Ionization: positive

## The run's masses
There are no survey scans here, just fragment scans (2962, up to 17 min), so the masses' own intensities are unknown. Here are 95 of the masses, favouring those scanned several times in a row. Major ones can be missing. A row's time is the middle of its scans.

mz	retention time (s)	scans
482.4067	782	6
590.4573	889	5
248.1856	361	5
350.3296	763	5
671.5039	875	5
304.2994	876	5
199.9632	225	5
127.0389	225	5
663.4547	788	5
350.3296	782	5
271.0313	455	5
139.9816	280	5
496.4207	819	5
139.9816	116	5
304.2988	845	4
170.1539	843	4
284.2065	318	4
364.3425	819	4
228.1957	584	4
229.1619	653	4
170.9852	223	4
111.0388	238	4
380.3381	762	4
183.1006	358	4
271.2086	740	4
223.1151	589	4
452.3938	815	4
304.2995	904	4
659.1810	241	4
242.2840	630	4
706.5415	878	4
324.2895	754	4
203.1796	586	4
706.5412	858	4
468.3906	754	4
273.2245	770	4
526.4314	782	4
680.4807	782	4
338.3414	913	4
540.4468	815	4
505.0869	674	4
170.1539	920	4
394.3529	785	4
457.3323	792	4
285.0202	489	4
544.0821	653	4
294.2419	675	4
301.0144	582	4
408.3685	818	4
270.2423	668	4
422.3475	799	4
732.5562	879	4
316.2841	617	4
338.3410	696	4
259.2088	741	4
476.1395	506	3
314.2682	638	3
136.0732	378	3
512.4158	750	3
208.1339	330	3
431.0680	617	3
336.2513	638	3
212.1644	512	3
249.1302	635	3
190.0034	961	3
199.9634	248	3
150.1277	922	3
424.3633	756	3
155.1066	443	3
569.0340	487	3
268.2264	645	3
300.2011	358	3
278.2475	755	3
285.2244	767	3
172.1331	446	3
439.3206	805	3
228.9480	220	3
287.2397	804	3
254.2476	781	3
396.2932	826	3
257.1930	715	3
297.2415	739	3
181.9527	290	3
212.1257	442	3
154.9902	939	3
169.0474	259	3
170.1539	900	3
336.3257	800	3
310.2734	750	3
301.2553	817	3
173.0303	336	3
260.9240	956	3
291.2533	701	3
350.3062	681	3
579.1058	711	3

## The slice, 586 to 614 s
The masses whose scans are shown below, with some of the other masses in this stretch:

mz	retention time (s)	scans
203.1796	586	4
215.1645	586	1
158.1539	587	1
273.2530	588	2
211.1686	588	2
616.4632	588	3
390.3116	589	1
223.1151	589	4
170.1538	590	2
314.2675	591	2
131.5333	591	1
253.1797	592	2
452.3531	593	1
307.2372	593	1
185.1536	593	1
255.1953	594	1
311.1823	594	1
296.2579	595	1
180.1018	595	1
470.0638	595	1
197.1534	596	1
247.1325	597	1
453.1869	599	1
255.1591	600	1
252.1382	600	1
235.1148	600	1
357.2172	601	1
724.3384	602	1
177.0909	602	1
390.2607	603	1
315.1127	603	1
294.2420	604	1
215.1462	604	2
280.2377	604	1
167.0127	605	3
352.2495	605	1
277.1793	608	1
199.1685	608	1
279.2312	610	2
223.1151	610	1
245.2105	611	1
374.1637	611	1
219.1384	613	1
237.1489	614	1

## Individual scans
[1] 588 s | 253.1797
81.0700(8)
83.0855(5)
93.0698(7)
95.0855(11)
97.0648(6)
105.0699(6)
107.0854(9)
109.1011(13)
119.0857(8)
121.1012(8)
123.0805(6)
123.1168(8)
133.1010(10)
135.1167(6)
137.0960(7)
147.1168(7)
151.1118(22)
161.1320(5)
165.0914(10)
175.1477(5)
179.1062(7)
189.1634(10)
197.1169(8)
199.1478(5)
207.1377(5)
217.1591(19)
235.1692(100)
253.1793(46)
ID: C15H25O3+; most likely C15H24O3 as [M+H]+. No structure assigned.
Peak formulas, by exact mass:
- 253.1793 C15H25O3+ (precursor)
- 235.1692 C15H23O2+ (loss of H2O)
- 217.1591 C15H21O+ (loss of 2 H2O)
- 207.1377 C13H19O2+ (loss of C2H6O)
- 199.1478 C15H19+ (loss of 3 H2O)
- 197.1169 C11H17O3+ (loss of C4H8)
- 189.1634 C14H21+ (loss of CH2O2 + H2O)
- 179.1062 C11H15O2+ (loss of C4H10O)
- 175.1477 C13H19+ (loss of C2H6O3)
- 165.0914 C10H13O2+ (loss of C5H12O)
- 161.1320 C12H17+ (loss of C3H8O3)
- 151.1118 C10H15O+ (loss of C5H10O2)
- 147.1168 C11H15+ (loss of C4H10O3)
- 137.0960 C9H13O+ (loss of C6H12O2)
- 135.1167 C10H15+ (loss of C5H10O3)
- 133.1010 C10H13+ (loss of C5H12O3)
- 123.1168 C9H15+ (loss of C6H10O3)
- 123.0805 C8H11O+ (loss of C7H14O2)
- 121.1012 C9H13+ (loss of C6H12O3)
- 119.0857 C9H11+ (loss of C6H14O3)
- 109.1011 C8H13+ (loss of C7H12O3)
- 107.0854 C8H11+ (loss of C7H14O3)
- 105.0699 C8H9+ (loss of C7H16O3)
- 97.0648 C6H9O+ (loss of C9H16O2)
- 95.0855 C7H11+ (loss of C8H14O3)
- 93.0698 C7H9+ (loss of C8H16O3)
- 83.0855 C6H11+ (loss of C9H14O3)
- 81.0700 C6H9+ (loss of C9H16O3)
Chance of each structure for C15H24O3 [M+H]+:
- 8% 9-(3,5-dimethylfuran-2-yl)-nonanoic acid, Cc1cc(C)c(CCCCCCCCC(=O)O)o1
- 4% 3-Methyl-5-propyl-2-furanheptanoic acid, CCCc1cc(C)c(CCCCCCC(=O)O)o1
- 88% none of these

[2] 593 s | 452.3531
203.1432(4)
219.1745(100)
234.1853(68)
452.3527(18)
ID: The ion is C30H46NO2+.
Peak formulas, by exact mass:
- 452.3527 C30H46NO2+ (precursor)
- 234.1853 C15H24NO+
- 219.1745 C15H23O+
- 203.1432 C14H19O+

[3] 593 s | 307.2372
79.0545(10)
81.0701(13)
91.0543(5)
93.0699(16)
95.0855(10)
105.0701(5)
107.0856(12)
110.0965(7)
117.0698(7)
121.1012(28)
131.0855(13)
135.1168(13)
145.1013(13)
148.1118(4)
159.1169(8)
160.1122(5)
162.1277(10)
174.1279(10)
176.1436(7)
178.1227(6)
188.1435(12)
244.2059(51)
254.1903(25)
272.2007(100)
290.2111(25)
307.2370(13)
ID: The ion is C18H31N2O2+.
Peak formulas, by exact mass:
- 307.2370 C18H31N2O2+ (precursor)
- 290.2111 C18H28NO2+ (loss of NH3)
- 272.2007 C18H26NO+ (loss of H2O + NH3)
- 254.1903 C18H24N+ (loss of 2 H2O + NH3)
- 244.2059 C17H26N+ (loss of CH5NO2)
- 188.1435 C13H18N+ (loss of C5H13NO2)
- 178.1227 C11H16NO+ (loss of C7H15NO)
- 176.1436 C12H18N+ (loss of C6H13NO2)
- 174.1279 C12H16N+ (loss of C6H15NO2)
- 162.1277 C11H16N+ (loss of C7H15NO2)
- 160.1122 C11H14N+ (loss of C7H17NO2)
- 159.1169 C12H15+ (loss of C6H16N2O2)
- 148.1118 C10H14N+ (loss of C8H17NO2)
- 145.1013 C11H13+ (loss of C7H18N2O2)
- 135.1168 C10H15+ (loss of C8H16N2O2)
- 131.0855 C10H11+ (loss of C8H20N2O2)
- 121.1012 C9H13+ (loss of C9H18N2O2)
- 117.0698 C9H9+ (loss of C9H22N2O2)
- 110.0965 C7H12N+ (loss of C11H19NO2)
- 107.0856 C8H11+
- 105.0701 C8H9+
- 95.0855 C7H11+
- 93.0699 C7H9+
- 91.0543 C7H7+
- 81.0701 C6H9+
- 79.0545 C6H7+

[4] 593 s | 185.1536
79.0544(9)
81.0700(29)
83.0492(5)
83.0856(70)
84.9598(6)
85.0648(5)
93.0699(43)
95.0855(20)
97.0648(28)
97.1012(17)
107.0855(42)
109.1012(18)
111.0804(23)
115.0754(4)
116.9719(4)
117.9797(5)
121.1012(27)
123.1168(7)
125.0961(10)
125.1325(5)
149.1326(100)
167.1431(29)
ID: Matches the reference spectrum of delta-Undecalactone. Formula C11H20O2, ion [M+H]+, structure CCCCCCC1CCCC(=O)O1. The isomer gamma-Undecalactone (CCCCCCCC1CCC(=O)O1) fits about as well. (Organoheterocyclic compounds > Lactones).
Peak formulas, by exact mass:
- 167.1431 C11H19O+ (loss of H2O)
- 149.1326 C11H17+ (loss of 2 H2O)
- 125.0961 C8H13O+ (loss of C3H8O)
- 123.1168 C9H15+ (loss of C2H6O2)
- 121.1012 C9H13+
- 111.0804 C7H11O+ (loss of C4H10O)
- 109.1012 C8H13+ (loss of C3H8O2)
- 107.0855 C8H11+
- 97.0648 C6H9O+ (loss of C5H12O)
- 95.0855 C7H11+ (loss of C4H10O2)
- 93.0699 C7H9+
- 83.0856 C6H11+ (loss of C5H10O2)
- 81.0700 C6H9+ (loss of C5H12O2)

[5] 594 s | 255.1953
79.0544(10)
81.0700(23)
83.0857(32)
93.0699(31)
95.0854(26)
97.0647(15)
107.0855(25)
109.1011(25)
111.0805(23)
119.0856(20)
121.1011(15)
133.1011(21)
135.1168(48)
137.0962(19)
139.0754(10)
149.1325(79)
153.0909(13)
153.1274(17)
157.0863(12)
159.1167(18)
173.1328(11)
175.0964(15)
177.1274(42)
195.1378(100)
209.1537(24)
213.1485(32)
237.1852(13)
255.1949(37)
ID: The ion is C15H27O3+.
Peak formulas, by exact mass:
- 255.1949 C15H27O3+ (precursor)
- 237.1852 C15H25O2+ (loss of H2O)
- 213.1485 C12H21O3+ (loss of C3H6)
- 209.1537 C13H21O2+ (loss of C2H6O)
- 195.1378 C12H19O2+ (loss of C3H8O)
- 177.1274 C12H17O+
- 173.1328 C13H17+
- 159.1167 C12H15+
- 157.0863 C8H13O3+ (loss of C7H14)
- 153.1274 C10H17O+ (loss of C5H10O2)
- 153.0909 C9H13O2+ (loss of C6H14O)
- 149.1325 C11H17+ (loss of C4H10O3)
- 139.0754 C8H11O2+ (loss of C7H16O)
- 137.0962 C9H13O+ (loss of C6H14O2)
- 135.1168 C10H15+ (loss of C5H12O3)
- 133.1011 C10H13+
- 121.1011 C9H13+ (loss of C6H14O3)
- 119.0856 C9H11+
- 111.0805 C7H11O+ (loss of C8H16O2)
- 109.1011 C8H13+ (loss of C7H14O3)
- 107.0855 C8H11+ (loss of C7H16O3)
- 97.0647 C6H9O+ (loss of C9H18O2)
- 95.0854 C7H11+ (loss of C8H16O3)
- 93.0699 C7H9+ (loss of C8H18O3)
- 83.0857 C6H11+ (loss of C9H16O3)
- 81.0700 C6H9+ (loss of C9H18O3)
- 79.0544 C6H7+ (loss of C9H20O3)

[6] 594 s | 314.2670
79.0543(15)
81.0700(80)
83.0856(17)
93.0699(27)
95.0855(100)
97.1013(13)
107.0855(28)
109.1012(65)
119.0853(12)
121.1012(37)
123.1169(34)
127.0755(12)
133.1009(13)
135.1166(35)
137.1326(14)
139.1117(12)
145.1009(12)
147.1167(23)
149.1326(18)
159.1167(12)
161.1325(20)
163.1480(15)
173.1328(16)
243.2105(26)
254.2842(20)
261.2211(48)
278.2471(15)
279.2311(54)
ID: C18H36NO3+; most likely C18H32O3 as [M+NH4]+. No structure assigned.
Peak formulas, by exact mass:
- 279.2311 C18H31O2+ (loss of H2O + NH3)
- 278.2471 C18H32NO+ (loss of 2 H2O)
- 261.2211 C18H29O+ (loss of 2 H2O + NH3)
- 243.2105 C18H27+
- 163.1480 C12H19+
- 161.1325 C12H17+
- 159.1167 C12H15+
- 149.1326 C11H17+
- 147.1167 C11H15+
- 145.1009 C11H13+
- 139.1117 C9H15O+ (loss of C9H21NO2)
- 137.1326 C10H17+ (loss of C8H19NO3)
- 135.1166 C10H15+
- 133.1009 C10H13+
- 127.0755 C7H11O2+ (loss of C11H25NO)
- 123.1169 C9H15+ (loss of C9H21NO3)
- 121.1012 C9H13+
- 119.0853 C9H11+
- 109.1012 C8H13+
- 107.0855 C8H11+
- 97.1013 C7H13+
- 95.0855 C7H11+
- 93.0699 C7H9+
- 83.0856 C6H11+
- 81.0700 C6H9+
- 79.0543 C6H7+

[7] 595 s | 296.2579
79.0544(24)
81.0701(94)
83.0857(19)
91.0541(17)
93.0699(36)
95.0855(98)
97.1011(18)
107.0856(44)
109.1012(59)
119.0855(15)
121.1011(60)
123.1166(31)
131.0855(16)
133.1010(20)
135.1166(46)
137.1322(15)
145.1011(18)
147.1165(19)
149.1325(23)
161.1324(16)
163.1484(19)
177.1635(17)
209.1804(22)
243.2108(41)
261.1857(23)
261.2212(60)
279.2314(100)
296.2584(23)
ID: The ion is C18H34NO2+.
Peak formulas, by exact mass:
- 296.2584 C18H34NO2+ (precursor)
- 279.2314 C18H31O2+ (loss of NH3)
- 261.2212 C18H29O+ (loss of H2O + NH3)
- 243.2108 C18H27+ (loss of 2 H2O + NH3)
- 177.1635 C13H21+ (loss of C5H13NO2)
- 163.1484 C12H19+ (loss of C6H15NO2)
- 161.1324 C12H17+
- 149.1325 C11H17+ (loss of C7H17NO2)
- 147.1165 C11H15+
- 145.1011 C11H13+
- 137.1322 C10H17+ (loss of C8H17NO2)
- 135.1166 C10H15+ (loss of C8H19NO2)
- 133.1010 C10H13+
- 131.0855 C10H11+
- 123.1166 C9H15+ (loss of C9H19NO2)
- 121.1011 C9H13+ (loss of C9H21NO2)
- 119.0855 C9H11+
- 109.1012 C8H13+ (loss of C10H21NO2)
- 107.0856 C8H11+ (loss of C10H23NO2)
- 97.1011 C7H13+ (loss of C11H21NO2)
- 95.0855 C7H11+
- 93.0699 C7H9+
- 91.0541 C7H7+
- 83.0857 C6H11+
- 81.0701 C6H9+
- 79.0544 C6H7+

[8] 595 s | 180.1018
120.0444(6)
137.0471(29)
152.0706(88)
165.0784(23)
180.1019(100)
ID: C10H14NO2+; most likely C10H13NO2 as [M+H]+. No structure assigned. Class: Benzene and substituted derivatives.
Peak formulas, by exact mass:
- 180.1019 C10H14NO2+ (precursor)
- 165.0784 C9H11NO2+•
- 152.0706 C8H10NO2+ (loss of C2H4)
- 137.0471 C7H7NO2+•
- 120.0444 C7H6NO+ (loss of C3H8O)
Chance of each structure for C10H13NO2 [M+H]+:
- 46% ethyl 4-(methylamino)benzoate, CCOC(=O)c1ccc(NC)cc1
- 54% none of these

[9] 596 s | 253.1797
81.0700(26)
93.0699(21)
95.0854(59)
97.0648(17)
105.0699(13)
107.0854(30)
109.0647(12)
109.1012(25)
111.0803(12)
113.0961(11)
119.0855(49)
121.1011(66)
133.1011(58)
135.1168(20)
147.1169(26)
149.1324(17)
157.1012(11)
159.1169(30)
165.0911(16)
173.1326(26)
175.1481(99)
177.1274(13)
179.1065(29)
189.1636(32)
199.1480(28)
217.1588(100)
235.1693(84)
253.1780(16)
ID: C15H25O3+; most likely C15H24O3 as [M+H]+. No structure assigned.
Peak formulas, by exact mass:
- 253.1780 C15H25O3+ (precursor)
- 235.1693 C15H23O2+ (loss of H2O)
- 217.1588 C15H21O+ (loss of 2 H2O)
- 199.1480 C15H19+ (loss of 3 H2O)
- 189.1636 C14H21+ (loss of CH2O2 + H2O)
- 179.1065 C11H15O2+ (loss of C4H10O)
- 177.1274 C12H17O+ (loss of C3H8O2)
- 175.1481 C13H19+ (loss of C2H6O3)
- 173.1326 C13H17+
- 165.0911 C10H13O2+ (loss of C5H12O)
- 159.1169 C12H15+
- 157.1012 C12H13+
- 149.1324 C11H17+ (loss of C4H8O3)
- 147.1169 C11H15+ (loss of C4H10O3)
- 135.1168 C10H15+ (loss of C5H10O3)
- 133.1011 C10H13+ (loss of C5H12O3)
- 121.1011 C9H13+ (loss of C6H12O3)
- 119.0855 C9H11+ (loss of C6H14O3)
- 113.0961 C7H13O+ (loss of C8H12O2)
- 111.0803 C7H11O+ (loss of C8H14O2)
- 109.1012 C8H13+ (loss of C7H12O3)
- 109.0647 C7H9O+ (loss of C8H16O2)
- 107.0854 C8H11+ (loss of C7H14O3)
- 105.0699 C8H9+ (loss of C7H16O3)
- 97.0648 C6H9O+ (loss of C9H16O2)
- 95.0854 C7H11+ (loss of C8H14O3)
- 93.0699 C7H9+ (loss of C8H16O3)
- 81.0700 C6H9+ (loss of C9H16O3)

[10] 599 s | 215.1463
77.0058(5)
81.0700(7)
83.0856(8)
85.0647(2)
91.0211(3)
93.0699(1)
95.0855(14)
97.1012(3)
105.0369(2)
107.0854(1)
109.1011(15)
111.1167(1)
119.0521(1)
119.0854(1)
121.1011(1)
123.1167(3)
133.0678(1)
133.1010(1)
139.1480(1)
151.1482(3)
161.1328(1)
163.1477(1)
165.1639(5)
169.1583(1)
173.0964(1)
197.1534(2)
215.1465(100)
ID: C12H23OS+; most likely C12H22OS as [M+H]+. No structure assigned.
Peak formulas, by exact mass:
- 215.1465 C12H23OS+ (precursor)
- 169.1583 C11H21O+ (loss of CH2S)
- 165.1639 C12H21+ (loss of H2OS)
- 163.1477 C12H19+
- 161.1328 C12H17+
- 151.1482 C11H19+ (loss of CH4OS)
- 139.1480 C10H19+ (loss of C2H4OS)
- 133.1010 C10H13+
- 133.0678 C6H13OS+ (loss of C6H10)
- 123.1167 C9H15+ (loss of C3H8OS)
- 121.1011 C9H13+
- 119.0854 C9H11+
- 119.0521 C5H11OS+ (loss of C7H12)
- 111.1167 C8H15+ (loss of C4H8OS)
- 109.1011 C8H13+ (loss of C4H10OS)
- 107.0854 C8H11+
- 105.0369 C4H9OS+ (loss of C8H14)
- 97.1012 C7H13+ (loss of C5H10OS)
- 95.0855 C7H11+ (loss of C5H12OS)
- 93.0699 C7H9+
- 91.0211 C3H7OS+ (loss of C9H16)
- 85.0647 C5H9O+ (loss of C7H14S)
- 83.0856 C6H11+ (loss of C6H12OS)
- 81.0700 C6H9+ (loss of C6H14OS)
- 77.0058 C2H5OS+ (loss of C10H18)

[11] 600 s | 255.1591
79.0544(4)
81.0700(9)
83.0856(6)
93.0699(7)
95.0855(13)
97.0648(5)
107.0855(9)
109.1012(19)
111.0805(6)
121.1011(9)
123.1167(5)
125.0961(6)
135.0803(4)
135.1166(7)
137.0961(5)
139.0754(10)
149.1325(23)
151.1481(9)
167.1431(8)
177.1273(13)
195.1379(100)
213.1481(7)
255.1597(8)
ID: The ion is C14H23O4+.
Peak formulas, by exact mass:
- 255.1597 C14H23O4+ (precursor)
- 213.1481 C12H21O3+ (loss of C2H2O)
- 195.1379 C12H19O2+ (loss of C2H4O2)
- 177.1273 C12H17O+ (loss of C2H6O3)
- 167.1431 C11H19O+ (loss of C3H4O3)
- 151.1481 C11H19+ (loss of C3H4O4)
- 149.1325 C11H17+ (loss of C3H6O4)
- 139.0754 C8H11O2+ (loss of C6H12O2)
- 137.0961 C9H13O+ (loss of C5H10O3)
- 135.1166 C10H15+ (loss of C4H8O4)
- 135.0803 C9H11O+ (loss of C5H12O3)
- 125.0961 C8H13O+ (loss of C6H10O3)
- 123.1167 C9H15+ (loss of C5H8O4)
- 121.1011 C9H13+ (loss of C5H10O4)
- 111.0805 C7H11O+ (loss of C7H12O3)
- 109.1012 C8H13+ (loss of C6H10O4)
- 107.0855 C8H11+ (loss of C6H12O4)
- 97.0648 C6H9O+ (loss of C8H14O3)
- 95.0855 C7H11+ (loss of C7H12O4)
- 93.0699 C7H9+ (loss of C7H14O4)
- 83.0856 C6H11+ (loss of C8H12O4)
- 81.0700 C6H9+ (loss of C8H14O4)
- 79.0544 C6H7+ (loss of C8H16O4)

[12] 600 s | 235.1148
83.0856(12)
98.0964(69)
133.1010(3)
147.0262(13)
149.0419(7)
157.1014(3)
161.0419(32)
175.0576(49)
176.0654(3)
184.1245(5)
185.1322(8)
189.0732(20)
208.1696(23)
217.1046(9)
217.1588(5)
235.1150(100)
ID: Ion formula probably C14H19OS+.
Peak formulas, by exact mass:
- 235.1150 C14H19OS+ (precursor)
- 217.1046 C14H17S+ (loss of H2O)
- 189.0732 C12H13S+ (loss of C2H6O)
- 185.1322 C14H17+ (loss of H2OS)
- 175.0576 C11H11S+ (loss of C3H8O)
- 161.0419 C10H9S+ (loss of C4H10O)
- 157.1014 C12H13+ (loss of C2H6OS)
- 149.0419 C9H9S+ (loss of C5H10O)
- 147.0262 C9H7S+ (loss of C5H12O)
- 133.1010 C10H13+ (loss of C4H6OS)
- 83.0856 C6H11+ (loss of C8H8OS)

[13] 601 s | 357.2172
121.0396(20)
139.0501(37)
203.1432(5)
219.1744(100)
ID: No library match. Tentative formulas, best first: C21H29N2O3+, score 0.82. Top candidate: [M+H]+ of C21H28N2O3. Assuming C21H29N2O3+: peaks explained: 219.1744 C15H23O+, 203.1432 C14H19O+, 139.0501 C6H7N2O2+, 121.0396 C6H5N2O+.

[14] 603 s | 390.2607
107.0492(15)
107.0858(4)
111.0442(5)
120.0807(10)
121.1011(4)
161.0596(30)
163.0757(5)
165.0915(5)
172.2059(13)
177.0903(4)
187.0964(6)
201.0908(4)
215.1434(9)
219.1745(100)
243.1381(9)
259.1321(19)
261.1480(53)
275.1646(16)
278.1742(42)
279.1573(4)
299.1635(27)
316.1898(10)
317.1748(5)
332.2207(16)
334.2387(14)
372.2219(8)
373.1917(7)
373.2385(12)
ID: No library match. No formula scored well. By mass alone: 172.2059 C11H26N+, 120.0807 C8H10N+.

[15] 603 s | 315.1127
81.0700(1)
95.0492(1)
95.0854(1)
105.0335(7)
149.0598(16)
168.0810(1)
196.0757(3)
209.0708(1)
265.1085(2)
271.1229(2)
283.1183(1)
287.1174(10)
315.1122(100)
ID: Ion formula probably C20H15N2O2+.
Peak formulas, by exact mass:
- 315.1122 C20H15N2O2+ (precursor)
- 287.1174 C19H15N2O+ (loss of CO)
- 271.1229 C19H15N2+ (loss of CO2)
- 209.0708 C13H9N2O+ (loss of C7H6O)
- 196.0757 C13H10NO+ (loss of C7H5NO)
- 168.0810 C12H10N+ (loss of C8H5NO2)
- 149.0598 C9H9O2+ (loss of C11H6N2)
- 105.0335 C7H5O+
- 95.0492 C6H7O+

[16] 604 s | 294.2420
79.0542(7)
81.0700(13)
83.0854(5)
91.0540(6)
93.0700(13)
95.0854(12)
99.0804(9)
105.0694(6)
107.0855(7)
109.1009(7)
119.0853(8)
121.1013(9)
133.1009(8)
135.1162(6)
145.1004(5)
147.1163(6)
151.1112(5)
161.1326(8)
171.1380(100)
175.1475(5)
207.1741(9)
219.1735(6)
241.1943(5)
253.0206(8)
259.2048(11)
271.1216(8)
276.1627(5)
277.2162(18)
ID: The ion is C18H32NO2+.
Peak formulas, by exact mass:
- 277.2162 C18H29O2+ (loss of NH3)
- 259.2048 C18H27O+ (loss of H2O + NH3)
- 241.1943 C18H25+ (loss of 2 H2O + NH3)
- 219.1735 C15H23O+ (loss of C3H9NO)
- 207.1741 C14H23O+ (loss of C4H9NO)
- 175.1475 C13H19+ (loss of C5H13NO2)
- 171.1380 C10H19O2+ (loss of C8H13N)
- 161.1326 C12H17+ (loss of C6H15NO2)
- 151.1112 C10H15O+ (loss of C8H17NO)
- 147.1163 C11H15+ (loss of C7H17NO2)
- 145.1004 C11H13+
- 135.1162 C10H15+ (loss of C8H17NO2)
- 133.1009 C10H13+ (loss of C8H19NO2)
- 121.1013 C9H13+ (loss of C9H19NO2)
- 119.0853 C9H11+ (loss of C9H21NO2)
- 109.1009 C8H13+ (loss of C10H19NO2)
- 107.0855 C8H11+ (loss of C10H21NO2)
- 105.0694 C8H9+ (loss of C10H23NO2)
- 99.0804 C6H11O+ (loss of C12H21NO)
- 95.0854 C7H11+ (loss of C11H21NO2)
- 93.0700 C7H9+
- 91.0540 C7H7+
- 83.0854 C6H11+
- 81.0700 C6H9+
- 79.0542 C6H7+

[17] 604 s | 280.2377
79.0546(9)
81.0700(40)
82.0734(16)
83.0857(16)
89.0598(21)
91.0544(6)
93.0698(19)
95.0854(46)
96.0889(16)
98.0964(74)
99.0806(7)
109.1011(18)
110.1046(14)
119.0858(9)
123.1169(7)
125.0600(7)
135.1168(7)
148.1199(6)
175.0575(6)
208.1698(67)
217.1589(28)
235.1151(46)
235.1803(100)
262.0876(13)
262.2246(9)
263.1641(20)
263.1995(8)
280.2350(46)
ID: Ion formula probably C16H30N3O+.
Peak formulas, by exact mass:
- 280.2350 C16H30N3O+ (precursor)
- 235.1803 C14H23N2O+ (loss of C2H7N)
- 208.1698 C13H22NO+ (loss of C3H8N2)
- 135.1168 C10H15+ (loss of C6H15N3O)
- 123.1169 C9H15+ (loss of C7H15N3O)
- 119.0858 C9H11+ (loss of C7H19N3O)
- 109.1011 C8H13+ (loss of C8H17N3O)
- 99.0806 C6H11O+ (loss of C10H19N3)
- 98.0964 C6H12N+ (loss of C10H18N2O)
- 95.0854 C7H11+ (loss of C9H19N3O)
- 93.0698 C7H9+ (loss of C9H21N3O)
- 91.0544 C7H7+ (loss of C9H23N3O)
- 83.0857 C6H11+ (loss of C10H19N3O)
- 81.0700 C6H9+ (loss of C10H21N3O)
- 79.0546 C6H7+

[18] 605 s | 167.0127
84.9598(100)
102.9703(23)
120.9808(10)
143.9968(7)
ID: Reads as inorganic or metal-containing ion.

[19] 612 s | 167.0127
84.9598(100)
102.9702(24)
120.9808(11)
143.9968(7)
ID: Reads as inorganic or metal-containing ion.

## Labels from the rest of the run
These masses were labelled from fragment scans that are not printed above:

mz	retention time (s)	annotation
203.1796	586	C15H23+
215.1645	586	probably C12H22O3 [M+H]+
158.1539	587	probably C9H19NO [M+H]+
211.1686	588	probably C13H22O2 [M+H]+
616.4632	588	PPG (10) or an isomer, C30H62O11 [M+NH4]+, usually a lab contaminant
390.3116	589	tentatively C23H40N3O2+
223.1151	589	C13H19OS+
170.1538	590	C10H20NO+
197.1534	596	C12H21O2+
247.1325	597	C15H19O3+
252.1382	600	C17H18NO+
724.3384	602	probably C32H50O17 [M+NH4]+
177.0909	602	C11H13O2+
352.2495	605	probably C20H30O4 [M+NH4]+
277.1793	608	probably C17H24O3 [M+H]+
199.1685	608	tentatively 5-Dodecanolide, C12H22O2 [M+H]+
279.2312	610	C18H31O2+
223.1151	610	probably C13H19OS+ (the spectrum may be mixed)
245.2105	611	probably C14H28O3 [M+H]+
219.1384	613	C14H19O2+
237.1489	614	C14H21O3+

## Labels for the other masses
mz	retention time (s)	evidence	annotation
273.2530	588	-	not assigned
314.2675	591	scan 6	probably C18H32O3 [M+NH4]+
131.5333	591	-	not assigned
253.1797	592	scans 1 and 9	probably C15H24O3 [M+H]+
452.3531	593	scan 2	C30H46NO2+
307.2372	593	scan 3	C18H31N2O2+
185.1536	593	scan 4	putatively delta-Undecalactone or an isomer, C11H20O2 [M+H]+
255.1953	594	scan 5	C15H27O3+
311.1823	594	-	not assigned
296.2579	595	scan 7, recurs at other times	C18H34NO2+ (perhaps background, or a peak's tail)
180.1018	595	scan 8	probably C10H13NO2 [M+H]+
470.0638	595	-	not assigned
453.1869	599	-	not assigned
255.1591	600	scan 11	C14H23O4+
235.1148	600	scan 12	tentatively C14H19OS+
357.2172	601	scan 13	not assigned
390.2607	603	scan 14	not assigned
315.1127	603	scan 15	tentatively C20H15N2O2+
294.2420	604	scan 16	C18H32NO2+
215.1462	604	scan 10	probably C12H22OS [M+H]+
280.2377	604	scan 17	tentatively C16H30N3O+
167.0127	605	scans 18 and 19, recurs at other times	probably an inorganic or metal-containing ion (perhaps background, or a peak's tail)
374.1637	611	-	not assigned